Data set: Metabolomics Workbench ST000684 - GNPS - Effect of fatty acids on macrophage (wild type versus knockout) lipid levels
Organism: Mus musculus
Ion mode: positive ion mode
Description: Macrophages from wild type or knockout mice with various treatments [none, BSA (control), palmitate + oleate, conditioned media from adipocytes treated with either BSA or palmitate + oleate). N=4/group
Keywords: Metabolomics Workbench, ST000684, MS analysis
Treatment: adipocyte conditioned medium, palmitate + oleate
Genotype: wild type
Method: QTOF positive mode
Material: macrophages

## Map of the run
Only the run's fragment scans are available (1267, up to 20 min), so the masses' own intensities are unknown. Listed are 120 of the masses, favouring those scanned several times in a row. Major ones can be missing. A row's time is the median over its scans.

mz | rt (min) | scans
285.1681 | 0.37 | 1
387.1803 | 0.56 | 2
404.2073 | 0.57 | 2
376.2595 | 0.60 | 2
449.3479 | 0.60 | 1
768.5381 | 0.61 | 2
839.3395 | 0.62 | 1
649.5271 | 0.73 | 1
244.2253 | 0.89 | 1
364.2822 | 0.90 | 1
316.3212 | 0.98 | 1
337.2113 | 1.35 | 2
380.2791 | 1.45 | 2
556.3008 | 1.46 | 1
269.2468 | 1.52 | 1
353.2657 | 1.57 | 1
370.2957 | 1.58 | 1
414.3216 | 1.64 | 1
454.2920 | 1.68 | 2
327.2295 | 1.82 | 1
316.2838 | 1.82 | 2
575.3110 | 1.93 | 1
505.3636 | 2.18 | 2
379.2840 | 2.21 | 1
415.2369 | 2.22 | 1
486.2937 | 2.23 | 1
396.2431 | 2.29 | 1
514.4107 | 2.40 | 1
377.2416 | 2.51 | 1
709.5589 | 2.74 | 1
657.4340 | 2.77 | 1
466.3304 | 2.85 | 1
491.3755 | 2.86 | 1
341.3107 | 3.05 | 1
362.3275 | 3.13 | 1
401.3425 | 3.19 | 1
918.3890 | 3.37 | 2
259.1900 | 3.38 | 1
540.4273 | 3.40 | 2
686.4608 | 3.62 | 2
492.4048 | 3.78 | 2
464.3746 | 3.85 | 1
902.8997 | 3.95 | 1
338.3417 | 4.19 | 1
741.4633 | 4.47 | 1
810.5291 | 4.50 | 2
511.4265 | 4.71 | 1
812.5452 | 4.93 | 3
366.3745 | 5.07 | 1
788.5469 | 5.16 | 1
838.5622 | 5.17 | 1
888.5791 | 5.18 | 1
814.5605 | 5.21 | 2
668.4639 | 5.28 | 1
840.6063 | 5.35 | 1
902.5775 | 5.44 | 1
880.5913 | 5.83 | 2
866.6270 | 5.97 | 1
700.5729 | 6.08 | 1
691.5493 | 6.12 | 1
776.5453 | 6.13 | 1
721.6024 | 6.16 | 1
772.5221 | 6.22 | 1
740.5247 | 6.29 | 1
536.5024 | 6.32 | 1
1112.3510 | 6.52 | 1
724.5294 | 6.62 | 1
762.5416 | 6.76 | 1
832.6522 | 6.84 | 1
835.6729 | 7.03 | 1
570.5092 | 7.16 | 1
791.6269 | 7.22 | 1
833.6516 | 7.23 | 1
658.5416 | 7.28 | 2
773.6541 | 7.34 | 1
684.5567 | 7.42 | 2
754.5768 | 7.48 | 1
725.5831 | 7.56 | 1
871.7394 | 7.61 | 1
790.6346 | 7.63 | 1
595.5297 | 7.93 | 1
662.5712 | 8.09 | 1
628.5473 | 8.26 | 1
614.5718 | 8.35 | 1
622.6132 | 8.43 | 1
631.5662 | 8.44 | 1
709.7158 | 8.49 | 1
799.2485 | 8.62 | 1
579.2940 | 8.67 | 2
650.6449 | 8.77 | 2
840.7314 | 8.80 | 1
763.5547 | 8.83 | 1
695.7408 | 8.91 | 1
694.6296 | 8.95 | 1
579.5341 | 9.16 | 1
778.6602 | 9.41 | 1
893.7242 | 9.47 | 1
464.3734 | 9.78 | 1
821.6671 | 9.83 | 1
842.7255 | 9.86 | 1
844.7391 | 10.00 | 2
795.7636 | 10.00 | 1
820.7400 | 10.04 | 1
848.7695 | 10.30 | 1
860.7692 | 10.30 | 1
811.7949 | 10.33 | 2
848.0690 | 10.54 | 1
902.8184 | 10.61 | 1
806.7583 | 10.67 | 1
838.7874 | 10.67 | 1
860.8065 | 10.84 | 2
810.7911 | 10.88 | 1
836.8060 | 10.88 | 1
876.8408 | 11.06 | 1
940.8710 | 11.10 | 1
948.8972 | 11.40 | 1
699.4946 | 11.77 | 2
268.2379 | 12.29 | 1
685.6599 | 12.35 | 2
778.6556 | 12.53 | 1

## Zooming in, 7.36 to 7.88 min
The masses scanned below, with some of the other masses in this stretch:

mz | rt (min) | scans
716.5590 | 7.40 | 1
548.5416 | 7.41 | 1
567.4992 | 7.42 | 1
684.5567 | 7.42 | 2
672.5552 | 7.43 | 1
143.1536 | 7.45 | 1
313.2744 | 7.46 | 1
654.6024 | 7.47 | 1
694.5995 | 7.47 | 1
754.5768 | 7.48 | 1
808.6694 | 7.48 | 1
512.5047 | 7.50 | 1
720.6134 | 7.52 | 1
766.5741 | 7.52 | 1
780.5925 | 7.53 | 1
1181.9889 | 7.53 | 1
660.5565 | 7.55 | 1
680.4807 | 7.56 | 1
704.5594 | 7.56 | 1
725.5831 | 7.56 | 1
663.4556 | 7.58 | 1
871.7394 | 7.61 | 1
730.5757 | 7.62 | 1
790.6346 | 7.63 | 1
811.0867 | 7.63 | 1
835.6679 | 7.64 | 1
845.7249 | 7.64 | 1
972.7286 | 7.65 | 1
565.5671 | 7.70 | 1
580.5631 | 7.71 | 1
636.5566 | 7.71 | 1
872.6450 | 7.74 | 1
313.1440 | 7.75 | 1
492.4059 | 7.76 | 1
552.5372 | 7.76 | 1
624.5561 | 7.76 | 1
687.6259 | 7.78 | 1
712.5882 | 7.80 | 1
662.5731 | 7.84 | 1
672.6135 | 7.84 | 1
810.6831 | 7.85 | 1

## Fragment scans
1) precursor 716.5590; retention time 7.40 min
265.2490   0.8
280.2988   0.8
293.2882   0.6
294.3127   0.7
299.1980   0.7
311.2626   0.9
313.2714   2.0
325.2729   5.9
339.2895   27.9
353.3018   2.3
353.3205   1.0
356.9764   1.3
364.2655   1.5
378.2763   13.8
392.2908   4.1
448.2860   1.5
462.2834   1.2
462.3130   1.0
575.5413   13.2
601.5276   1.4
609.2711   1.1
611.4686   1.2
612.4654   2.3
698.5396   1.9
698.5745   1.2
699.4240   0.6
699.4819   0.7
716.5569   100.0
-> Ion C40H79NO7P+, likely [M+H]+ of C40H78NO7P; structure open. Class: Glycerophospholipids.
Peak assignments:
  313.2714 C19H37O3+
  325.2729 C20H37O3+
  339.2895 C21H39O3+
  364.2655 C25H34NO+
  392.2908 C20H43NO4P+
  575.5413 C38H71O3+
  716.5569 C40H79NO7P+ (precursor)

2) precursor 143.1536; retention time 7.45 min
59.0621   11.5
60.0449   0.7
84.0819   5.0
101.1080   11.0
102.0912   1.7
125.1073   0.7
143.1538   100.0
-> Ion C8H19N2+, likely [M+H]+ of C8H18N2; structure open.

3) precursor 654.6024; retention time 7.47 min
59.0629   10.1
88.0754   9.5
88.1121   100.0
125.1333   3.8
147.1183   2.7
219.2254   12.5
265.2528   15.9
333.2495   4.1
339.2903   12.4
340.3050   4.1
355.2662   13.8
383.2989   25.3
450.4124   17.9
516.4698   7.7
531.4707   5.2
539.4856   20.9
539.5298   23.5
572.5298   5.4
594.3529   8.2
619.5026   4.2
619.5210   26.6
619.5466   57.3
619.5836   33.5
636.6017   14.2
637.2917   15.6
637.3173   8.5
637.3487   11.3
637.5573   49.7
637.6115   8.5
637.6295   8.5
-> By mass alone: 88.1121 C5H14N+, 88.0754 C4H10NO+.

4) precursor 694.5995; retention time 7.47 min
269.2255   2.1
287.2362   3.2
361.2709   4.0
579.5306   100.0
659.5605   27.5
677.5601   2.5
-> Best ion formula, uncertain: C42H80NO6+.
Peak assignments:
  361.2709 C23H37O3+
  579.5306 C37H71O4+
  659.5605 C42H75O5+

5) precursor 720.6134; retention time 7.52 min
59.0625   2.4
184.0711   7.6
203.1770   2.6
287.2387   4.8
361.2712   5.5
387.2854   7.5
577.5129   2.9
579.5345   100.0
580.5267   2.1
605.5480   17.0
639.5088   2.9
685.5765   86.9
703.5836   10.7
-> Neutral losses: NH3 to 703.5836, H2O + NH3 to 685.5765.

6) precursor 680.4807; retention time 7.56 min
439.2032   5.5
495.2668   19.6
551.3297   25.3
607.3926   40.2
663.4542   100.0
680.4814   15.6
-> [M+NH4]+ of C42H63O4P; best candidate, uncertain: Tris(2,4-di-tert-butylphenyl)phosphate, CC(C)(C)c1ccc(OP(=O)(Oc2ccc(C(C)(C)C)cc2C(C)(C)C)Oc2ccc(C(C)(C)C)cc2C(C)(C)C)c(C(C)(C)C)c1. Class: Organic phosphoric acids and derivatives.
Peak assignments:
  439.2032 C26H32O4P+
  495.2668 C30H40O4P+
  551.3297 C34H48O4P+
  607.3926 C38H56O4P+
  663.4542 C42H64O4P+
  680.4814 C42H67NO4P+ (precursor)
Possible structures for C42H63O4P [M+NH4]+ (probability):
  Tris(2,4-di-tert-butylphenyl)phosphate, CC(C)(C)c1ccc(OP(=O)(Oc2ccc(C(C)(C)C)cc2C(C)(C)C)Oc2ccc(C(C)(C)C)cc2C(C)(C)C)c(C(C)(C)C)c1, p=0.61
  tris(3,5-ditert-butylphenyl) phosphate, CC(C)(C)c1cc(OP(=O)(Oc2cc(C(C)(C)C)cc(C(C)(C)C)c2)Oc2cc(C(C)(C)C)cc(C(C)(C)C)c2)cc(C(C)(C)C)c1, p=0.04
  not listed, p=0.35

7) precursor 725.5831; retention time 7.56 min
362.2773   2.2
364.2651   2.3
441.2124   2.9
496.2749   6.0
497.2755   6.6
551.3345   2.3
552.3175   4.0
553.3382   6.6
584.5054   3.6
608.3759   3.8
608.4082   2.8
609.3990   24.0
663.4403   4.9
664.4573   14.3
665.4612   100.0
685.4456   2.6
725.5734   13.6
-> Ion formula C45H77N2O5+; adduct and structure open. This ion alone may not settle the call. Some main peaks are unassigned, so the spectrum may be mixed.

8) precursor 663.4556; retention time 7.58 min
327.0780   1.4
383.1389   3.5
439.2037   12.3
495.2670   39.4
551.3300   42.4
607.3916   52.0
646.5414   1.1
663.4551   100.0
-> Comes out with scan 6, and the two masses fit one molecule, C42H63O4P, as [M+NH4]+ there and [M+H]+ here. C42H63O4P, seen as [M+H]+. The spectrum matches Tris(2,4-di-tert-butylphenyl)phosphate, CC(C)(C)c1ccc(OP(=O)(Oc2ccc(C(C)(C)C)cc2C(C)(C)C)Oc2ccc(C(C)(C)C)cc2C(C)(C)C)c(C(C)(C)C)c1 (MSI level 2). Class: Organic phosphoric acids and derivatives.
Peak assignments:
  383.1389 C22H24O4P+
  439.2037 C26H32O4P+
  495.2670 C30H40O4P+
  551.3300 C34H48O4P+
  607.3916 C38H56O4P+
  663.4551 C42H64O4P+ (precursor)

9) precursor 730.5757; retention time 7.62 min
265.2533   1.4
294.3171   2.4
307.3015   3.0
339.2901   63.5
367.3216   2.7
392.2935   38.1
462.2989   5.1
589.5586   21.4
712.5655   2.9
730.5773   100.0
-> A weak lead: PE O-36:2, C41H80NO7P, [M+H]+.
Peak assignments:
  339.2901 C21H39O3+
  367.3216 C23H43O3+
  462.2989 C23H45NO6P+
  589.5586 C39H73O3+
  712.5655 C41H79NO6P+
  730.5773 C41H81NO7P+ (precursor)

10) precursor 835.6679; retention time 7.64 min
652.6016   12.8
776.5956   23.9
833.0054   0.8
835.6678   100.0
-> Probably SM 42:2;O2, C47H93N2O6P, as [M+Na]+.
Peak assignments:
  776.5956 C44H84NNaO6P+
  835.6678 C47H93N2NaO6P+ (precursor)

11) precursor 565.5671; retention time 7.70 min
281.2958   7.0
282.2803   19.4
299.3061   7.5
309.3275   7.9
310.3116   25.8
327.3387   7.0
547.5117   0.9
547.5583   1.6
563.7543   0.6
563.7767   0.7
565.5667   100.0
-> [M+H]+ of C36H72N2O2; probably N-[2-(hexadecanoylamino)ethyl]octadecanamide, CCCCCCCCCCCCCCCCCC(=O)NCCNC(=O)CCCCCCCCCCCCCCC or a near isomer. Class: Fatty Acyls.
Peak assignments:
  281.2958 C18H37N2+
  282.2803 C18H36NO+
  299.3061 C18H39N2O+
  309.3275 C20H41N2+
  310.3116 C20H40NO+
  327.3387 C20H43N2O+
  547.5583 C36H71N2O+
  565.5667 C36H73N2O2+ (precursor)

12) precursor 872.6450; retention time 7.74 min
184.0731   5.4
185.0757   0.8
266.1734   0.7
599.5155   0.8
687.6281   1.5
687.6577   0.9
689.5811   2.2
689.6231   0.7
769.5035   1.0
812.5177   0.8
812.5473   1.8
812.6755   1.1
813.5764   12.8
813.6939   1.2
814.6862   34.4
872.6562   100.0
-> Ion formula C50H92NNaO7P+; adduct and structure open.

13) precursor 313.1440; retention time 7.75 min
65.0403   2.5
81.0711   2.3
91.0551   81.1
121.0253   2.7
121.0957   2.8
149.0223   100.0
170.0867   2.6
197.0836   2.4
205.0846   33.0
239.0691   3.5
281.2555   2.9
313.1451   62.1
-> [M+H]+ of C19H20O4; probably Benzyl butyl phthalate, CCCCOC(=O)c1ccccc1C(=O)OCc1ccccc1 or a near isomer. Class: Benzene and substituted derivatives.
Peak assignments:
  91.0551 C7H7+
  149.0223 C8H5O3+
  205.0846 C12H13O3+
  313.1451 C19H21O4+ (precursor)
Possible structures for C19H20O4 [M+H]+ (probability):
  Benzyl butyl phthalate, CCCCOC(=O)c1ccccc1C(=O)OCc1ccccc1, p=0.45
  not listed, p=0.55

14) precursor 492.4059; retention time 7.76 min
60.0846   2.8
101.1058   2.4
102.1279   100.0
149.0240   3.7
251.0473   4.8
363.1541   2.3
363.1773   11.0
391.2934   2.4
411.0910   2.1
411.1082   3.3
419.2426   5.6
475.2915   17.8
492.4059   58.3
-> By mass alone: 102.1279 C6H16N+. Ranked ion formulas (unconfirmed): C30H54NO4+ 0.19.

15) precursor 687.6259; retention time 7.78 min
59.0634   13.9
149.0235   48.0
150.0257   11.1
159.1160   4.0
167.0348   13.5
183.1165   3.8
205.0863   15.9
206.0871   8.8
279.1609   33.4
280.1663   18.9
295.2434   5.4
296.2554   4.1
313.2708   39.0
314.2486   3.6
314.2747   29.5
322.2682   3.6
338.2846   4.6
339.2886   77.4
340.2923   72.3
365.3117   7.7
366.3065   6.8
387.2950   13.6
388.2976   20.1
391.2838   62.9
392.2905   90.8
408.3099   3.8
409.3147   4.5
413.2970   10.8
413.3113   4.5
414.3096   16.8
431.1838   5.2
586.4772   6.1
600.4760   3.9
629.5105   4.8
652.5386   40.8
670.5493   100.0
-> Best ion formula, uncertain: C40H83N2O6+. This ion alone may not settle the call.

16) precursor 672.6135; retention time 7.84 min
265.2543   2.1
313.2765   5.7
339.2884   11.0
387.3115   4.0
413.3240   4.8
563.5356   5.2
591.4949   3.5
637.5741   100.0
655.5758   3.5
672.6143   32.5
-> Neutral losses: H2O + NH3 to 637.5741. Ranked ion formulas (unconfirmed): C40H82NO6+ 0.79. Under C40H82NO6+: fragments: 637.5741 C40H77O5+, 563.5356 C37H71O3+, 339.2884 C21H39O3+.

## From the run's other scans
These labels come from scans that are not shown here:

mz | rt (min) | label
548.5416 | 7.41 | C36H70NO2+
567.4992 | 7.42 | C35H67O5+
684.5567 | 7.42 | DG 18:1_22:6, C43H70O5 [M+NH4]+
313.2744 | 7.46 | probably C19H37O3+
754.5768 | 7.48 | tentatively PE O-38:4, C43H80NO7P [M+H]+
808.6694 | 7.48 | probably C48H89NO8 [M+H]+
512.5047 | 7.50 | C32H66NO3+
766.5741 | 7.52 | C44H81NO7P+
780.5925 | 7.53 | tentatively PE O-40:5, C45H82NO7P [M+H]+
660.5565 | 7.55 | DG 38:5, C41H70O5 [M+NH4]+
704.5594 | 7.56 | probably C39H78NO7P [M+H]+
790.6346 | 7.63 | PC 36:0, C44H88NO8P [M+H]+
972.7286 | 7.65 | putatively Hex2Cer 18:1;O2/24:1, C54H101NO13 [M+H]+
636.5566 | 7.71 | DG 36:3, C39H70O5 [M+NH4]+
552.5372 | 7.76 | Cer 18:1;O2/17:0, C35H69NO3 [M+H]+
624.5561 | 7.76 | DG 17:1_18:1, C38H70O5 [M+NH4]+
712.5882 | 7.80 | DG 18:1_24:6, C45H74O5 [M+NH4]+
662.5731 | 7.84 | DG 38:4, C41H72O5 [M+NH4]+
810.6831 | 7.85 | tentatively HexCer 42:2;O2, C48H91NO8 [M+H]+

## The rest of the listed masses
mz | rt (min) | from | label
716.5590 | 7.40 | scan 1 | probably C40H78NO7P [M+H]+
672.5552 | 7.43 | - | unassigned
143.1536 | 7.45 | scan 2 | probably C8H18N2 [M+H]+
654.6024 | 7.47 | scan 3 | unassigned
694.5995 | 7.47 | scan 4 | tentatively C42H80NO6+
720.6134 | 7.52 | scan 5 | unassigned
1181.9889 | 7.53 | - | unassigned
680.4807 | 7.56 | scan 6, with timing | probably [M+NH4]+ of the molecule that gives 663.4556 (putatively Tris(2,4-di-tert-butylphenyl)phosphate), usually a lab contaminant
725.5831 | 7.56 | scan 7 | probably C45H77N2O5+ (the spectrum may be mixed)
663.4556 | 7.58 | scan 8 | putatively Tris(2,4-di-tert-butylphenyl)phosphate, C42H63O4P [M+H]+, usually a lab contaminant
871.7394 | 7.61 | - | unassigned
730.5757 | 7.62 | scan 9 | tentatively PE O-36:2, C41H80NO7P [M+H]+
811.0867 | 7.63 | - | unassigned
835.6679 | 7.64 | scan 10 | likely SM 42:2;O2, C47H93N2O6P [M+Na]+
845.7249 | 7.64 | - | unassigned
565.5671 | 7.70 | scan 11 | likely N-[2-(hexadecanoylamino)ethyl]octadecanamide or an isomer, C36H72N2O2 [M+H]+, usually a lab contaminant
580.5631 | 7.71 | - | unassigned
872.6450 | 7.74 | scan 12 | probably C50H92NNaO7P+
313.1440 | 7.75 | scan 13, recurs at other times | likely Benzyl butyl phthalate or an isomer, C19H20O4 [M+H]+, usually a lab contaminant (perhaps background, or a peak's tail)
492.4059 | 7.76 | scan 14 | unassigned
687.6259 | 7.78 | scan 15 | tentatively C40H83N2O6+
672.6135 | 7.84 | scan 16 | unassigned

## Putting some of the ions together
- At 7.58 min, 2 masses probably come from one molecule, putatively Tris(2,4-di-tert-butylphenyl)phosphate (C42H63O4P), usually a lab contaminant: 663.4556 [M+H]+ and 680.4807 [M+NH4]+.